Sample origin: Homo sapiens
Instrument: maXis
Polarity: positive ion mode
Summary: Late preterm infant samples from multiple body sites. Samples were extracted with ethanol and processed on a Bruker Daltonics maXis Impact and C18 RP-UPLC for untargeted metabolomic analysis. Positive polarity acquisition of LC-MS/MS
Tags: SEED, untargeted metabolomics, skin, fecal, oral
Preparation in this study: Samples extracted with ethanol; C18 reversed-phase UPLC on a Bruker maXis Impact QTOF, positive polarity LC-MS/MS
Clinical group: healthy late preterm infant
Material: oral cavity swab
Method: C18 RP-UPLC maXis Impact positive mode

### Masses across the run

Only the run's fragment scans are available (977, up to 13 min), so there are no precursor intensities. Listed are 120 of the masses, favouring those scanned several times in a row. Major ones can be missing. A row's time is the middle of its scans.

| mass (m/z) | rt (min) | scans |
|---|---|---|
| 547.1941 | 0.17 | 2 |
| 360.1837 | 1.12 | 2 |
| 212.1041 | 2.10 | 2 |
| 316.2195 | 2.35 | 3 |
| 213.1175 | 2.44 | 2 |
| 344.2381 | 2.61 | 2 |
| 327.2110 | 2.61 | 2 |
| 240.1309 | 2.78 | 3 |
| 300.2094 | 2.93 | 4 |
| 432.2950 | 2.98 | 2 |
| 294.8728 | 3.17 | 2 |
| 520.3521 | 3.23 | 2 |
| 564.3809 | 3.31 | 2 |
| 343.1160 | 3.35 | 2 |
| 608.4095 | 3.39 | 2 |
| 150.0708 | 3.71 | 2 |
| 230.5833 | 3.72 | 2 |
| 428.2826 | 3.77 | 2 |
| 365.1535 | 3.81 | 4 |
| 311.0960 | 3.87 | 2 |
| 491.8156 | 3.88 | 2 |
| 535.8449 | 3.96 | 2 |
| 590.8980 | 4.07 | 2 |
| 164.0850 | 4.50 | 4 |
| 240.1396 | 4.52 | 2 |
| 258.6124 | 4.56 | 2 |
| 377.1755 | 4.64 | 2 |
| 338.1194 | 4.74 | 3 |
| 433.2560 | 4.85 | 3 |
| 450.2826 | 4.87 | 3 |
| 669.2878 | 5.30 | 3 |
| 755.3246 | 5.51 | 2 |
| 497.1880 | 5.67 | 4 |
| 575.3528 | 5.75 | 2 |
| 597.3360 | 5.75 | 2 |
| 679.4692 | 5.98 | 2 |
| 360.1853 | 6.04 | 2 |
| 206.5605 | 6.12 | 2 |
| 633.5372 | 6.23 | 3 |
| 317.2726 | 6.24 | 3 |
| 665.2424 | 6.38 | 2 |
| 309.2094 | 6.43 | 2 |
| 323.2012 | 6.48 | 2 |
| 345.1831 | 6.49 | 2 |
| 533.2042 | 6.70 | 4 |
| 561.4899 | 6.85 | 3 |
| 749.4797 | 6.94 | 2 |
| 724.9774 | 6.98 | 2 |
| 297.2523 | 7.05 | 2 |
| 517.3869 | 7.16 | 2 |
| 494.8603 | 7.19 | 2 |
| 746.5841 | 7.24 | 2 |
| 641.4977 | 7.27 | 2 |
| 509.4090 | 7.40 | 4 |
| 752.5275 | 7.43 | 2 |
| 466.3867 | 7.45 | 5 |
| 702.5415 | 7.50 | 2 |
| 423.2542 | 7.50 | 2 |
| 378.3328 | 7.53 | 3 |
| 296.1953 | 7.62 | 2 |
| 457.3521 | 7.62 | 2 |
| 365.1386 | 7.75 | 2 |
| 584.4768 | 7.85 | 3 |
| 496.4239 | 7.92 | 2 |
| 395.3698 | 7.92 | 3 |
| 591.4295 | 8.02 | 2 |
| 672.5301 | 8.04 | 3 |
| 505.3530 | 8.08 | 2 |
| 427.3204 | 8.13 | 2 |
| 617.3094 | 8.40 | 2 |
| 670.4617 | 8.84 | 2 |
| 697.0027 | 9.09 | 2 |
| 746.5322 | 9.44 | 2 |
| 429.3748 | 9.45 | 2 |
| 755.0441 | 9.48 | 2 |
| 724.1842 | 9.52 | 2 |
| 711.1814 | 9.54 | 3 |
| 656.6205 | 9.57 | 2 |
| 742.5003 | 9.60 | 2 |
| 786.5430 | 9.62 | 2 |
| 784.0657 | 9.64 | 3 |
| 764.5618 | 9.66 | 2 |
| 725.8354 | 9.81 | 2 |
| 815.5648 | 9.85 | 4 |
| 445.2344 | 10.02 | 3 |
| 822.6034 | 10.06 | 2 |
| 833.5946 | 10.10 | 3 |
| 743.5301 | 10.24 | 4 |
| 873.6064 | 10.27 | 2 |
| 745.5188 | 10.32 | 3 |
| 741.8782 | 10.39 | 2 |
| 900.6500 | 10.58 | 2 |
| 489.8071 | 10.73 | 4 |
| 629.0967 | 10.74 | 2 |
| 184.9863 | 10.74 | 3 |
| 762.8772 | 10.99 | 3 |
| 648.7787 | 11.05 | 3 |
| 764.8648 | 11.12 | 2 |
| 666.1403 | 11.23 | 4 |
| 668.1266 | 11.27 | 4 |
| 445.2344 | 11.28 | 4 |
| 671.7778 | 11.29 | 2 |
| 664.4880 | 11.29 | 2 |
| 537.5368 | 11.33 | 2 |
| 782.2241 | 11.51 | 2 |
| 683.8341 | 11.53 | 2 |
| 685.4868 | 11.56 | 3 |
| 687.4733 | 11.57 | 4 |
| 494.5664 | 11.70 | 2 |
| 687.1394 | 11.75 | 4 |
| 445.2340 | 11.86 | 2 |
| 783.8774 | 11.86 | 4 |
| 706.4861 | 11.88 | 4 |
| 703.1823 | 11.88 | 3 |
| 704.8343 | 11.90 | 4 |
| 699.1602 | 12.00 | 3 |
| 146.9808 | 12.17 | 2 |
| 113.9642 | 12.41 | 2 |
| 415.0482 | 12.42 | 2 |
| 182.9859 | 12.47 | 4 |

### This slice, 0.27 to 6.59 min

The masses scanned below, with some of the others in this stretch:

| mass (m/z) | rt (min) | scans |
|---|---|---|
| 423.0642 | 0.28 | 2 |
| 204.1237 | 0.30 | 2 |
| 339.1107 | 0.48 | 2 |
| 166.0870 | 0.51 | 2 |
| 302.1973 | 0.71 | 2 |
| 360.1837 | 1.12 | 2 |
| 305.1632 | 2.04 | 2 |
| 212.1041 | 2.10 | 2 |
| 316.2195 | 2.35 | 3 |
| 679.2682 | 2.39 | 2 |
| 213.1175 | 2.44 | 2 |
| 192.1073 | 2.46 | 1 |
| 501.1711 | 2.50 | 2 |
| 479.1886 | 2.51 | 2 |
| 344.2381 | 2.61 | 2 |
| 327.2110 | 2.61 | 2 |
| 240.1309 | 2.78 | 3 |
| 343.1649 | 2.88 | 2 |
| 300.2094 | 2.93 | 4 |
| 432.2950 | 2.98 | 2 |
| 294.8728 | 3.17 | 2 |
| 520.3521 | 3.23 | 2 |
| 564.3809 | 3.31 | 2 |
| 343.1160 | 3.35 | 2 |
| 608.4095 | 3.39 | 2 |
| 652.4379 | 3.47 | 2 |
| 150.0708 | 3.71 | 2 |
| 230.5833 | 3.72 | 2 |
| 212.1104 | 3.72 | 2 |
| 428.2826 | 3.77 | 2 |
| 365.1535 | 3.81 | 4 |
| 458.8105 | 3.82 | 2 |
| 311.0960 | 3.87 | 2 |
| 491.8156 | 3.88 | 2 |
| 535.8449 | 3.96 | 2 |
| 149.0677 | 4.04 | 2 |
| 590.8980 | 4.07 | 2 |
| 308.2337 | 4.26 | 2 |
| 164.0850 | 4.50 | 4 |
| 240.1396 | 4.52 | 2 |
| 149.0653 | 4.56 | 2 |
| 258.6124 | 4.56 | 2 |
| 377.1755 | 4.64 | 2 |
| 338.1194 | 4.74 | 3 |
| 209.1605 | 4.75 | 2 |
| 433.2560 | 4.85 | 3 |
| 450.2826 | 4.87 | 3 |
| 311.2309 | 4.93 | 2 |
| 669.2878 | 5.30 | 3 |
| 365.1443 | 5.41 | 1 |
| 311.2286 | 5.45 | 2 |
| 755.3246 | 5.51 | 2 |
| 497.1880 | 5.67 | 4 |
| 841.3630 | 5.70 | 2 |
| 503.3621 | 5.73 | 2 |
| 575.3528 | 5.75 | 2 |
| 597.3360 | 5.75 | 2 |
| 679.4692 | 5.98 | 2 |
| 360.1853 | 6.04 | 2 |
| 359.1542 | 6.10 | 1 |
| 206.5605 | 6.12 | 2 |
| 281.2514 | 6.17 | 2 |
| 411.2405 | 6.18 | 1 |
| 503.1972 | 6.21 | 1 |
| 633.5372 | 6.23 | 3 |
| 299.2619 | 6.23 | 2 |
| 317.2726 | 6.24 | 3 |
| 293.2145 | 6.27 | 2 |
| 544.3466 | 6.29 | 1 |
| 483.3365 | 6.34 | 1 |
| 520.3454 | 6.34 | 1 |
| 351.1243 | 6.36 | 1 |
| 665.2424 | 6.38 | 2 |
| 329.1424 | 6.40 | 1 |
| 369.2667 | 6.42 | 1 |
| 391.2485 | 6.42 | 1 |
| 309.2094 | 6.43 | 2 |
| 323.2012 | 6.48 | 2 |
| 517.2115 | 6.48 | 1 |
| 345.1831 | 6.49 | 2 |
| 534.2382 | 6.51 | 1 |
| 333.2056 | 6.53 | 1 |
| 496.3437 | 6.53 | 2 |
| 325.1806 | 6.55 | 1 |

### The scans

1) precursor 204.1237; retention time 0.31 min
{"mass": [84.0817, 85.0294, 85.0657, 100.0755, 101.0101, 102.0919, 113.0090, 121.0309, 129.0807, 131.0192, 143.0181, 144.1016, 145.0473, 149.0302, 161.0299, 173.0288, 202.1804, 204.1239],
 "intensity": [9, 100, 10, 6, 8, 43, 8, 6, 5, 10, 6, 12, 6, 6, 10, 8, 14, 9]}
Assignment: Composition C9H18NO4+; not identified further.
Peak formulas, by exact mass:
  m/z 204.1239 precursor
  m/z 144.1016 C7H14NO2+ (C2H4O2 lost)
  m/z 102.0919 C5H12NO+ (C4H6O3 lost)
  m/z 100.0755 C5H10NO+ (C4H8O3 lost)
  m/z 85.0657 C5H9O+ (C4H9NO3 lost)
  m/z 85.0294 C4H5O2+ (C5H13NO2 lost)
  m/z 84.0817 C5H10N+ (C4H8O4 lost)

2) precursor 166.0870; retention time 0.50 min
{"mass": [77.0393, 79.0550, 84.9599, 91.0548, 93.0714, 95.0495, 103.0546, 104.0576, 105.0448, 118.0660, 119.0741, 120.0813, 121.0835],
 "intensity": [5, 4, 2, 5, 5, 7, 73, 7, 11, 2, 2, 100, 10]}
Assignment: Level 2: Phenylalanine | C9H11NO2 | [M+H]+ | C(=O)(O)C(N)Cc1ccccc1.
Peak formulas, by exact mass:
  m/z 120.0813 C8H10N+ phenylalanine immonium
  m/z 118.0660 C8H8N+ (CH4O2 lost)
  m/z 103.0546 C8H7+ (CH5NO2 lost)
  m/z 95.0495 C6H7O+ (C3H5NO lost)
  m/z 93.0714 C7H9+ from *Cc1ccccc1
  m/z 91.0548 C7H7+ benzyl/tropylium
  m/z 79.0550 C6H7+ from *c1ccccc1

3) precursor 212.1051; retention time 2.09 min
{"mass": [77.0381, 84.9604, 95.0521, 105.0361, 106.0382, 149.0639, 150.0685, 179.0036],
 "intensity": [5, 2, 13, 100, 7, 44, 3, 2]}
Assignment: Formula candidates: C6H18N3O3S+, score 0.09.

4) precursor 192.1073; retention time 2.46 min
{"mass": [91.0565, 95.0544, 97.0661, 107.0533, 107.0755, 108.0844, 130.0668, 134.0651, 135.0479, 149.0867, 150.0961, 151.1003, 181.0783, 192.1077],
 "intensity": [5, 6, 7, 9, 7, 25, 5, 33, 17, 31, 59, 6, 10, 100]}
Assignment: Formula candidates: C8H18NO2S+, score 0.20. Precursor loses C2H2O to 150.0961.

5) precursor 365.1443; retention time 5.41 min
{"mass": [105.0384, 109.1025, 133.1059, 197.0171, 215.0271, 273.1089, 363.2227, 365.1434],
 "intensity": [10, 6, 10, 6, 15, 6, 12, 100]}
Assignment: Ion formula probably C17H26NaO5S+. This ion alone may not settle the call.

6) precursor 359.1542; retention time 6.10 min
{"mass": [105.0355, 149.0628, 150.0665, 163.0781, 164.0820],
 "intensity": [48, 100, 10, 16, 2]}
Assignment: Formula candidates: C18H23N4O2S+, score 0.43.

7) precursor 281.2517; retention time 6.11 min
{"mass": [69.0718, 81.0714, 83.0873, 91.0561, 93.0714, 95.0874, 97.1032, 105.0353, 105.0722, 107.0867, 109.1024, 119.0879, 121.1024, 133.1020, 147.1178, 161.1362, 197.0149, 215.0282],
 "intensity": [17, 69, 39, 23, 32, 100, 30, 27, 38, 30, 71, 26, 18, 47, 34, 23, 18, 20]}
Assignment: Composition C18H33O2+; not identified further.
Peak formulas, by exact mass:
  m/z 147.1178 C11H15+
  m/z 133.1020 C10H13+
  m/z 121.1024 C9H13+ (C9H20O2 lost)
  m/z 109.1024 C8H13+ (C10H20O2 lost)
  m/z 107.0867 C8H11+ (C10H22O2 lost)
  m/z 97.1032 C7H13+ (C11H20O2 lost)
  m/z 95.0874 C7H11+ (C11H22O2 lost)
  m/z 93.0714 C7H9+ (C11H24O2 lost)
  m/z 91.0561 C7H7+
  m/z 83.0873 C6H11+ (C12H22O2 lost)
  m/z 81.0714 C6H9+
  m/z 69.0718 C5H9+

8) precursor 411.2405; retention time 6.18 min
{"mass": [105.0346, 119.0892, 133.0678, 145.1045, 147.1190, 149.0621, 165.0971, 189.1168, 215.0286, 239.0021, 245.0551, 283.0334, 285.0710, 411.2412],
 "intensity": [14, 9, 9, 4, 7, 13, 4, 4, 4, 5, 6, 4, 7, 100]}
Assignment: Composition C20H36NaO7+; not identified further. This ion alone may not settle the call.

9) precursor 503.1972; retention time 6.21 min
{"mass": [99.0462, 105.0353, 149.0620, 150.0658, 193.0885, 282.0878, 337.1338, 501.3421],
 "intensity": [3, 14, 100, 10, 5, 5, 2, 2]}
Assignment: Ion formula probably C26H31O10+. A better scan would help confirm this. Much of the strong signal is not assigned to this ion.

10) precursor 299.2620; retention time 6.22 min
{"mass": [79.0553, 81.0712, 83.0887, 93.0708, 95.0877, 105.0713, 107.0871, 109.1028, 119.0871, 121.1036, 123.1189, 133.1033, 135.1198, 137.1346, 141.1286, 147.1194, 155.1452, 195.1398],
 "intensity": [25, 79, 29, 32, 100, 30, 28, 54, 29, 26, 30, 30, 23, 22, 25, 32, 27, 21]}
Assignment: Likely formula C18H34O3 ([M+H]+, ion C18H35O3+). Class: Fatty Acyls. A better scan would help confirm this.
Peak formulas, by exact mass:
  m/z 155.1452 C10H19O+ (C8H16O2 lost)
  m/z 141.1286 C9H17O+ (C9H18O2 lost)
  m/z 137.1346 C10H17+ (C8H18O3 lost)
  m/z 123.1189 C9H15+ (C9H20O3 lost)
  m/z 119.0871 C9H11+
  m/z 109.1028 C8H13+ (C10H22O3 lost)
  m/z 107.0871 C8H11+
  m/z 105.0713 C8H9+
  m/z 93.0708 C7H9+
  m/z 81.0712 C6H9+
  m/z 79.0553 C6H7+
Structure candidates for C18H34O3 [M+H]+, most likely first:
  41% 9-Oxooctadecanoic acid, CCCCCCCCCC(=O)CCCCCCCC(=O)O
  5% 10-Oxooctadecanoic acid, CCCCCCCCC(=O)CCCCCCCCC(=O)O
  4% FA 18:1+1O, CCCCCCCCC1OC1CCCCCCCC(=O)O
  50% none of these

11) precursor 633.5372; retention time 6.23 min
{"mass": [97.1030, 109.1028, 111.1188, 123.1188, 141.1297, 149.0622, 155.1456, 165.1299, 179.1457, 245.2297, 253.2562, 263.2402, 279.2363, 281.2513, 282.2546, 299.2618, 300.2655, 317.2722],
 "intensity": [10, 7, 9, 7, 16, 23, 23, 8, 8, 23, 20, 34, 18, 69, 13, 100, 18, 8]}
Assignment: Composition C36H73O8+; not identified further.
Peak formulas, by exact mass:
  m/z 317.2722 C18H37O4+
  m/z 299.2618 C18H35O3+
  m/z 281.2513 C18H33O2+
  m/z 263.2402 C18H31O+
  m/z 245.2297 C18H29+
  m/z 123.1188 C9H15+
  m/z 111.1188 C8H15+
  m/z 109.1028 C8H13+
  m/z 97.1030 C7H13+

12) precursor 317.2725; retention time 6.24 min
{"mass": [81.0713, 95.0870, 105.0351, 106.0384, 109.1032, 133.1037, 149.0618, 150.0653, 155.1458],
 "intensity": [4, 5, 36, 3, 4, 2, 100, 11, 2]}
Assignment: Composition C18H37O4+; not identified further. A better scan would help confirm this. Much of the strong signal is not assigned to this ion.

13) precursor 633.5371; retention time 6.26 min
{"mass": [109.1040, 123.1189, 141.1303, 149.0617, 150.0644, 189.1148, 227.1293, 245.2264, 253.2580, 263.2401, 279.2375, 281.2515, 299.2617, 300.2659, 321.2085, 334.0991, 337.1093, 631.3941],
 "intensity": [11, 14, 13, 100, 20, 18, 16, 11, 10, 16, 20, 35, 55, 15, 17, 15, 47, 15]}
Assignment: Ion formula probably C36H73O8+. A better scan would help confirm this.
Peak formulas, by exact mass:
  m/z 321.2085 C19H29O4+
  m/z 299.2617 C18H35O3+
  m/z 263.2401 C18H31O+
  m/z 245.2264 C18H29+
  m/z 227.1293 C12H19O4+
  m/z 149.0617 C9H9O2+
  m/z 123.1189 C9H15+

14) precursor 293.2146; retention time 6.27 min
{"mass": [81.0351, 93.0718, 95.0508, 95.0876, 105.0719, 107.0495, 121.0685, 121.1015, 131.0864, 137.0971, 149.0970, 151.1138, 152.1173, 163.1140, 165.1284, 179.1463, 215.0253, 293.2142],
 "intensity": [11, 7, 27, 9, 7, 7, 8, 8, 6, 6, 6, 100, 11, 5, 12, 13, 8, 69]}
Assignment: Composition C18H29O3+; not identified further. A better scan would help confirm this.
Peak formulas, by exact mass:
  m/z 293.2142 precursor
  m/z 165.1284 C11H17O+ (C7H12O2 lost)
  m/z 163.1140 C11H15O+ (C7H14O2 lost)
  m/z 151.1138 C10H15O+ (C8H14O2 lost)
  m/z 149.0970 C10H13O+ (C8H16O2 lost)
  m/z 137.0971 C9H13O+ (C9H16O2 lost)
  m/z 131.0864 C10H11+ (C8H18O3 lost)
  m/z 121.1015 C9H13+ (C9H16O3 lost)
  m/z 107.0495 C7H7O+ (C11H22O2 lost)
  m/z 105.0719 C8H9+ (C10H20O3 lost)
  m/z 95.0876 C7H11+ (C11H18O3 lost)
  m/z 95.0508 C6H7O+ (C12H22O2 lost)
  m/z 93.0718 C7H9+
  m/z 81.0351 C5H5O+
Structure candidates for C18H28O3 [M+H]+, most likely first:
  6% FA 18:4+1O, CCC=CCC1C(=O)C=CC1CCCCCCCC(=O)O
  5% 8-[5-[(E)-hex-1-enyl]furan-2-yl]octanoic acid, CCCCC=Cc1ccc(CCCCCCCC(=O)O)o1
  89% none of these

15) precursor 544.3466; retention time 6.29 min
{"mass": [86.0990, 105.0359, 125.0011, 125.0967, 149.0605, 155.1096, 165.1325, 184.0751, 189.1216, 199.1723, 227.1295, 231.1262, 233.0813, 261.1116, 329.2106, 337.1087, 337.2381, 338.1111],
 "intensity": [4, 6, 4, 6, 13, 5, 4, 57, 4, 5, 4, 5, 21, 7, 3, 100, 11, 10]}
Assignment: Ion formula probably C28H51NO7P+.
Peak formulas, by exact mass:
  m/z 337.2381 C20H33O4+
  m/z 227.1295 C12H19O4+
  m/z 149.0605 C9H9O2+
  m/z 125.0967 C8H13O+

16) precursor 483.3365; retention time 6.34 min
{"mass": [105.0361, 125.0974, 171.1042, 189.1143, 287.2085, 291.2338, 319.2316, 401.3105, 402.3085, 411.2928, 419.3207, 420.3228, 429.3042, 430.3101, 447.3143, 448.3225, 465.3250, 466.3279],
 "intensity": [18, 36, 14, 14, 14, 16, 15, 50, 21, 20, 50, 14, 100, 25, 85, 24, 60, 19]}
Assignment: Composition C27H47O7+; not identified further. A better scan would help confirm this.
Peak formulas, by exact mass:
  m/z 465.3250 C27H45O6+ (H2O lost)
  m/z 447.3143 C27H43O5+ (2 H2O lost)
  m/z 429.3042 C27H41O4+ (3 H2O lost)
  m/z 419.3207 C26H43O4+ (CH2O2 + H2O lost)
  m/z 411.2928 C27H39O3+
  m/z 401.3105 C26H41O3+
  m/z 291.2338 C19H31O2+ (C8H16O5 lost)
  m/z 189.1143 C9H17O4+
  m/z 125.0974 C8H13O+

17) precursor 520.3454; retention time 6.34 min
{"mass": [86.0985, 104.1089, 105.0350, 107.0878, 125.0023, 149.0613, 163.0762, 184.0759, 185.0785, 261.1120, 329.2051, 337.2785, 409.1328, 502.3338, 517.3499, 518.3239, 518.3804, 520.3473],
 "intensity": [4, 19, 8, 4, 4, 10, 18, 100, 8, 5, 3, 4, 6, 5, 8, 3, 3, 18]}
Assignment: A weak lead: LPC 18:2, C26H50NO7P, [M+H]+. A better scan would help confirm this.
Peak formulas, by exact mass:
  m/z 502.3338 C26H49NO6P+ (H2O lost)
  m/z 184.0759 C12H10NO+
  m/z 163.0762 C10H11O2+
  m/z 149.0613 C9H9O2+
  m/z 105.0350 C7H5O+
  m/z 104.1089 C5H14NO+

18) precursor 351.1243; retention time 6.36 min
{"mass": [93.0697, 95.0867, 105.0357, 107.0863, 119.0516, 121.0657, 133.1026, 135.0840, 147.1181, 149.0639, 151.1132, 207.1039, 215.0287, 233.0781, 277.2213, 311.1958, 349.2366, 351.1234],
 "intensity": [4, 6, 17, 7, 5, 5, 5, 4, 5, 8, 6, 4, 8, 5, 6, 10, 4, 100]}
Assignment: Composition C21H19O5+; not identified further. A better scan would help confirm this.

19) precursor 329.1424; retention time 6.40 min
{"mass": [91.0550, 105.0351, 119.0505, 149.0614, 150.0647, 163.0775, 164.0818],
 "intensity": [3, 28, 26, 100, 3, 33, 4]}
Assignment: Tentatively 2-(2-benzoyloxyethoxy)ethyl 4-methylbenzoate, Cc1ccc(C(=O)OCCOCCOC(=O)c2ccccc2)cc1 (C19H20O5, [M+H]+).
Peak formulas, by exact mass:
  m/z 163.0775 C10H11O2+ (C9H10O3 lost)
  m/z 149.0614 C9H9O2+ (C10H12O3 lost)
  m/z 119.0505 C8H7O+
  m/z 105.0351 C7H5O+
Structure candidates for C19H20O5 [M+H]+, most likely first:
  61% 2-(2-benzoyloxyethoxy)ethyl 4-methylbenzoate, Cc1ccc(C(=O)OCCOCCOC(=O)c2ccccc2)cc1
  39% none of these

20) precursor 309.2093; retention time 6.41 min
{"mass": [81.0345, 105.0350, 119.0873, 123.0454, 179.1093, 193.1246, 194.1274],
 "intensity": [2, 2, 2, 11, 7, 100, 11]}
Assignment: Likely formula C18H28O4 ([M+H]+, ion C18H29O4+).
Peak formulas, by exact mass:
  m/z 193.1246 C12H17O2+ (C6H12O2 lost)
  m/z 123.0454 C7H7O2+ (C11H22O2 lost)

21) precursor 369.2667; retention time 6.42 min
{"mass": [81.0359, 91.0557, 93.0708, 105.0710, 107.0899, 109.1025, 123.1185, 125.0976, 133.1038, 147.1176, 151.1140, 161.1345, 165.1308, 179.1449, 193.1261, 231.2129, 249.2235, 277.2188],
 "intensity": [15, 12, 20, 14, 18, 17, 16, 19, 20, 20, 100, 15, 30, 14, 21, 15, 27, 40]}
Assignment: Composition C21H37O5+; not identified further.
Peak formulas, by exact mass:
  m/z 277.2188 C18H29O2+ (C3H8O3 lost)
  m/z 249.2235 C17H29O+ (C4H8O4 lost)
  m/z 231.2129 C17H27+ (C4H10O5 lost)
  m/z 179.1449 C12H19O+ (C9H18O4 lost)
  m/z 161.1345 C12H17+
  m/z 147.1176 C11H15+
  m/z 125.0976 C8H13O+
  m/z 123.1185 C9H15+
  m/z 109.1025 C8H13+
  m/z 105.0710 C8H9+
  m/z 93.0708 C7H9+
  m/z 91.0557 C7H7+

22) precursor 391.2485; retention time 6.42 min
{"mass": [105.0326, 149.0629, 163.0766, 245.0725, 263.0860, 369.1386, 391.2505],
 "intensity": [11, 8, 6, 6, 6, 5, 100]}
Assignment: Composition C21H36NaO5+; not identified further. This ion alone may not settle the call.

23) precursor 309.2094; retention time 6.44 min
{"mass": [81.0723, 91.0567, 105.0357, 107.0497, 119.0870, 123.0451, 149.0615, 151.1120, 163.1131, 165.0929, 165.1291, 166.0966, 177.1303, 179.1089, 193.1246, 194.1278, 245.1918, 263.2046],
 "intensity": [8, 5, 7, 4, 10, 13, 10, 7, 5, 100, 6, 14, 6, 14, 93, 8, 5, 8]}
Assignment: Likely formula C18H28O4 ([M+H]+, ion C18H29O4+).
Peak formulas, by exact mass:
  m/z 245.1918 C17H25O+ (CH2O2 + H2O lost)
  m/z 193.1246 C12H17O2+ (C6H12O2 lost)
  m/z 179.1089 C11H15O2+ (C7H14O2 lost)
  m/z 165.1291 C11H17O+ (C7H12O3 lost)
  m/z 165.0929 C10H13O2+ (C8H16O2 lost)
  m/z 163.1131 C11H15O+ (C7H14O3 lost)
  m/z 151.1120 C10H15O+ (C8H14O3 lost)
  m/z 149.0615 C9H9O2+ (C9H20O2 lost)
  m/z 123.0451 C7H7O2+ (C11H22O2 lost)
  m/z 119.0870 C9H11+ (C9H18O4 lost)
  m/z 107.0497 C7H7O+

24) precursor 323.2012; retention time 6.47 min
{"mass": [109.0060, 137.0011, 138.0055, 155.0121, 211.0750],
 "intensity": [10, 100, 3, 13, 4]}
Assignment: Likely butyl 3-dibutoxyphosphorylpropanoate, CCCCOC(=O)CCP(=O)(OCCCC)OCCCC (C15H31O5P, [M+H]+).
Peak formulas, by exact mass:
  m/z 211.0750 C7H16O5P+ (C8H16 lost)
  m/z 137.0011 C3H6O4P+ (C12H26O lost)
  m/z 109.0060 C2H6O3P+
Structure candidates for C15H31O5P [M+H]+, most likely first:
  72% butyl 3-dibutoxyphosphorylpropanoate, CCCCOC(=O)CCP(=O)(OCCCC)OCCCC
  28% none of these

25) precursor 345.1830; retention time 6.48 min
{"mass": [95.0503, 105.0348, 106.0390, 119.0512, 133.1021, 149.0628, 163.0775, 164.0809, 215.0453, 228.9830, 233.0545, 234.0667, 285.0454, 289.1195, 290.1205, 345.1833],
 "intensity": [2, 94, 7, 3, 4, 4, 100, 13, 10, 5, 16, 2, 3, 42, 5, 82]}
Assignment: Appears at about the same time as scan 24, and together they fit one molecule, C15H31O5P, as [M+H]+ there and [M+Na]+ here. So this ion is probably C15H31NaO5P+.
Peak formulas, by exact mass:
  m/z 345.1833 precursor
  m/z 289.1195 C11H23NaO5P+ (C4H8 lost)
  m/z 233.0545 C7H15NaO5P+ (C8H16 lost)
  m/z 215.0453 C7H13NaO4P+ (C8H18O lost)
  m/z 163.0775 C10H11O2+
  m/z 133.1021 C10H13+
  m/z 105.0348 C7H5O+
Structure candidates for C15H31O5P [M+Na]+, most likely first:
  33% butyl 3-dibutoxyphosphorylpropanoate, CCCCOC(=O)CCP(=O)(OCCCC)OCCCC
  5% butyl 2-dibutoxyphosphorylpropanoate, CCCCOC(=O)C(C)P(=O)(OCCCC)OCCCC
  62% none of these

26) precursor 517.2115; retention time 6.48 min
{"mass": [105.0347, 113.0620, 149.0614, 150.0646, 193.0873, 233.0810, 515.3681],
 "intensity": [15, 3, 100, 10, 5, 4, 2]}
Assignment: Ion formula probably C27H33O10+. This ion alone may not settle the call.
Peak formulas, by exact mass:
  m/z 193.0873 C11H13O3+
  m/z 149.0614 C9H9O2+
  m/z 105.0347 C7H5O+

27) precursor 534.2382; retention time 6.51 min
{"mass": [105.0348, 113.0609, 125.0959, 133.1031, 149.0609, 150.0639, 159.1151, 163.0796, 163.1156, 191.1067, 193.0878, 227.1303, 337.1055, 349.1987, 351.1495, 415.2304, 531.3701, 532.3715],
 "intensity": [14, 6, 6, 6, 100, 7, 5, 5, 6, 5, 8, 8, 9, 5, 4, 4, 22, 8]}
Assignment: Likely formula C27H32O10 ([M+NH4]+, ion C27H36NO10+). Class: Benzene and substituted derivatives. A better scan would help confirm this.
Peak formulas, by exact mass:
  m/z 349.1987 C20H29O5+ (C7H7NO5 lost)
  m/z 193.0878 C11H13O3+
  m/z 191.1067 C12H15O2+
  m/z 149.0609 C9H9O2+
  m/z 133.1031 C10H13+
  m/z 125.0959 C8H13O+
  m/z 113.0609 C6H9O2+
  m/z 105.0348 C7H5O+
Structure candidates for C27H32O10 [M+NH4]+, most likely first:
  13% O=C(CCCC(=O)OCCOCCOC(=O)c1ccccc1)OCCOCCOC(=O)c1ccccc1 (in silico)
  3% CC(CC(=O)OCCOCCOC(=O)c1ccccc1)C(=O)OCCOCCOC(=O)c1ccccc1 (in silico)
  84% none of these

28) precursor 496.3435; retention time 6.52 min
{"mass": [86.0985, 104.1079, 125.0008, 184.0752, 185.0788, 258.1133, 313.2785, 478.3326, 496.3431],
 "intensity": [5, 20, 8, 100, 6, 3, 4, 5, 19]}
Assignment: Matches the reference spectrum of LPC 16:0: C24H51NO7P, ion [M]+.
Peak formulas, by exact mass:
  m/z 496.3431 precursor
  m/z 478.3326 C24H49NO6P+ (H2O lost)
  m/z 125.0008 C2H6O4P+
  m/z 104.1079 C5H14NO+

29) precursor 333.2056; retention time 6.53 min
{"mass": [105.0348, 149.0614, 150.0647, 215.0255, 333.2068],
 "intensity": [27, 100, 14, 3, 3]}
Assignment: Likely formula C18H30O4 ([M+Na]+, ion C18H30NaO4+). This ion alone may not settle the call.
Peak formulas, by exact mass:
  m/z 333.2068 precursor
  m/z 149.0614 C9H9O2+
  m/z 105.0348 C7H5O+

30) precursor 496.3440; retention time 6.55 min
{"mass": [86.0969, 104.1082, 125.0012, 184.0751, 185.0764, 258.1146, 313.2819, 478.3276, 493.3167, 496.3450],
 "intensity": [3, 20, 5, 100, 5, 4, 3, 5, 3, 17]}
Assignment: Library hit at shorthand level: LPC 16:0 | C24H51NO7P | [M]+.
Peak formulas, by exact mass:
  m/z 496.3450 precursor
  m/z 478.3276 C24H49NO6P+ (H2O lost)
  m/z 125.0012 C2H6O4P+
  m/z 104.1082 C5H14NO+
  m/z 86.0969 C5H12N+

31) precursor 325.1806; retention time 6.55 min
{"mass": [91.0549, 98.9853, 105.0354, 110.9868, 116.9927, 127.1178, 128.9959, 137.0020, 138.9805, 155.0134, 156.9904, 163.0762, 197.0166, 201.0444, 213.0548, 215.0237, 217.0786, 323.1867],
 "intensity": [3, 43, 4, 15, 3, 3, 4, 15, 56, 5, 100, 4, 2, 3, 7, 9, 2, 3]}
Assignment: Likely formula C14H29O6P ([M+H]+, ion C14H30O6P+).
Peak formulas, by exact mass:
  m/z 213.0548 C6H14O6P+ (C8H16 lost)
  m/z 163.0762 C10H11O2+
  m/z 156.9904 C2H6O6P+ (C12H24 lost)
  m/z 138.9805 C2H4O5P+ (C12H26O lost)
  m/z 137.0020 C3H6O4P+ (C11H24O2 lost)
  m/z 105.0354 C7H5O+
  m/z 98.9853 H4O4P+
Structure candidates for C14H29O6P [M+H]+, most likely first:
  10% CCCCOC(=O)COP(=O)(OCCCC)OCCCC (in silico)
  90% none of these

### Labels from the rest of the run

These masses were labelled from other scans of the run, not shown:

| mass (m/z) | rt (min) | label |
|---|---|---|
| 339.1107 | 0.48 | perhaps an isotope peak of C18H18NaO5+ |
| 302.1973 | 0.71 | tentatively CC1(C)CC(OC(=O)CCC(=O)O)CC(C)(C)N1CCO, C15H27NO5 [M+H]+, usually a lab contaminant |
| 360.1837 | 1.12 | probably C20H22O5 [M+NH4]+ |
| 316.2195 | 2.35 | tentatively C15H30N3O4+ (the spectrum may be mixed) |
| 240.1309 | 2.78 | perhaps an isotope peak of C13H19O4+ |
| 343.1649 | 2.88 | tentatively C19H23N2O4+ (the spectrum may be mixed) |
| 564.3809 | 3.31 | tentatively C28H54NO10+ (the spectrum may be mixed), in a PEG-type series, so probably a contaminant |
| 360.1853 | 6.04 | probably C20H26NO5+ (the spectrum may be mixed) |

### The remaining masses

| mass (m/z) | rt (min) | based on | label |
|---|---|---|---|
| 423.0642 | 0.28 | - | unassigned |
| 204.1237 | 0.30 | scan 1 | C9H18NO4+ |
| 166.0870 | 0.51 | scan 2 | putatively Phenylalanine, C9H11NO2 [M+H]+ |
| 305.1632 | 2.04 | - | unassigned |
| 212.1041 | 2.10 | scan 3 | unassigned |
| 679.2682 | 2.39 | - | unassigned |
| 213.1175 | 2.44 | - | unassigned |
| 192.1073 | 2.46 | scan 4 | unassigned |
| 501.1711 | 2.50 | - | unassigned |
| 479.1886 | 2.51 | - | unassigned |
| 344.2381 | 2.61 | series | probably a PEG-type polymer or detergent, one of a series 44.026 Da apart in neutral mass |
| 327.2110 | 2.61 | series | probably a PEG-type polymer or detergent, one of a series 44.026 Da apart in neutral mass |
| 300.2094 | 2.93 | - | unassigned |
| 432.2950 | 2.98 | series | probably a PEG-type polymer or detergent, one of a series 44.026 Da apart in neutral mass |
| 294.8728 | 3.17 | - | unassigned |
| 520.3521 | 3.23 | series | probably a PEG-type polymer or detergent, one of a series 44.026 Da apart in neutral mass |
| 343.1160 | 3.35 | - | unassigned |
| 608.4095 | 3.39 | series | probably a PEG-type polymer or detergent, one of a series 44.026 Da apart in neutral mass |
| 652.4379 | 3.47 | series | probably a PEG-type polymer or detergent, one of a series 44.026 Da apart in neutral mass |
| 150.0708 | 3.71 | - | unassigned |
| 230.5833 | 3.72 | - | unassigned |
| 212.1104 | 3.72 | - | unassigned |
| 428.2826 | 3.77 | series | probably a PEG-type polymer or detergent, one of a series 44.026 Da apart in neutral mass |
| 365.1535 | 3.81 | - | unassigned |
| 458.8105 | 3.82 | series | probably a PEG-type polymer or detergent, one of a series 44.026 Da apart in neutral mass |
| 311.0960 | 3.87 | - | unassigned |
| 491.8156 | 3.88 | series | probably a PEG-type polymer or detergent, one of a series 44.026 Da apart in neutral mass |
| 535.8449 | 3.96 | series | probably a PEG-type polymer or detergent, one of a series 44.026 Da apart in neutral mass |
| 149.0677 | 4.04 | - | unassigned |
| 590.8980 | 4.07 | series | probably a PEG-type polymer or detergent, one of a series 44.026 Da apart in neutral mass |
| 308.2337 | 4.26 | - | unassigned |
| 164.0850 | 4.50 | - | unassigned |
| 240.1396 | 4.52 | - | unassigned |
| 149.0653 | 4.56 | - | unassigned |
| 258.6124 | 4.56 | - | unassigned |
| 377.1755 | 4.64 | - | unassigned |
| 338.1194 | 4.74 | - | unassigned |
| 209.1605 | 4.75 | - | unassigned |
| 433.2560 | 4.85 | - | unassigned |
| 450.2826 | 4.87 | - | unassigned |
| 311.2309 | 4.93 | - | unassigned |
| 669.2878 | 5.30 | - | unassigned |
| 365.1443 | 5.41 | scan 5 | tentatively C17H26NaO5S+ |
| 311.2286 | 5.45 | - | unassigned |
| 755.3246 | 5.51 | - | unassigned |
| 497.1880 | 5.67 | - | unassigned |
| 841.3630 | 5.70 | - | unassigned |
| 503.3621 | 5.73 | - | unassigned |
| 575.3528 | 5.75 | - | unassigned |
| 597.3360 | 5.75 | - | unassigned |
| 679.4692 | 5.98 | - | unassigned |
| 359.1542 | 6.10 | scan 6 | unassigned |
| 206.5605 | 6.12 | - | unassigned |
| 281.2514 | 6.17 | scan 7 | C18H33O2+ |
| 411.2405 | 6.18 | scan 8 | probably C20H36NaO7+ |
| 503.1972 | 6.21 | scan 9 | tentatively C26H31O10+ (the spectrum may be mixed) |
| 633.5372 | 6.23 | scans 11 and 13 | C36H73O8+ |
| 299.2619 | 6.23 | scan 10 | probably C18H34O3 [M+H]+ |
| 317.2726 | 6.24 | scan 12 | probably C18H37O4+ (the spectrum may be mixed) |
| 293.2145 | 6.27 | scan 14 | probably C18H29O3+ |
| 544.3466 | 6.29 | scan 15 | tentatively C28H51NO7P+ |
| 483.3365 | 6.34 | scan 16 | probably C27H47O7+ |
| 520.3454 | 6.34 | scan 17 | tentatively LPC 18:2, C26H50NO7P [M+H]+ |
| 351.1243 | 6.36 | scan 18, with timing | probably C21H19O5+, though it may just be [M+Na]+ of the molecule that gives 329.1424 (tentatively 2-(2-benzoyloxyethoxy)ethyl 4-methylbenzoate), usually a lab contaminant |
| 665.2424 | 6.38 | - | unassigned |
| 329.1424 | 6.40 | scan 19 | tentatively 2-(2-benzoyloxyethoxy)ethyl 4-methylbenzoate, C19H20O5 [M+H]+, usually a lab contaminant |
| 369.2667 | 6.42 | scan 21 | C21H37O5+ |
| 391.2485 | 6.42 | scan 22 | probably C21H36NaO5+ |
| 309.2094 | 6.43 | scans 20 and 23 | probably C18H28O4 [M+H]+ |
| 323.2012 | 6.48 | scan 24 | likely butyl 3-dibutoxyphosphorylpropanoate, C15H31O5P [M+H]+, usually a lab contaminant |
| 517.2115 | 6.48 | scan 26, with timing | probably [M+H]+ of the molecule that gives 534.2382 (C27H32O10) |
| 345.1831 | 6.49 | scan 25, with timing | probably [M+Na]+ of the molecule that gives 323.2012 (likely butyl 3-dibutoxyphosphorylpropanoate), usually a lab contaminant |
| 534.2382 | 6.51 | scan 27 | probably C27H32O10 [M+NH4]+ |
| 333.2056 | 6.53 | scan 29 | probably C18H30O4 [M+Na]+ |
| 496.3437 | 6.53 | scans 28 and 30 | putatively LPC 16:0, C24H51NO7P [M]+ |
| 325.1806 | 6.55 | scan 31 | probably C14H29O6P [M+H]+ |

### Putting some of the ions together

- At 6.48 min, 2 masses probably come from one molecule, likely butyl 3-dibutoxyphosphorylpropanoate (C15H31O5P), usually a lab contaminant: 323.2012 [M+H]+ and 345.1831 [M+Na]+.
- At 6.51 min, 2 masses probably come from one molecule, C27H32O10: 534.2382 [M+NH4]+ and 517.2115 [M+H]+.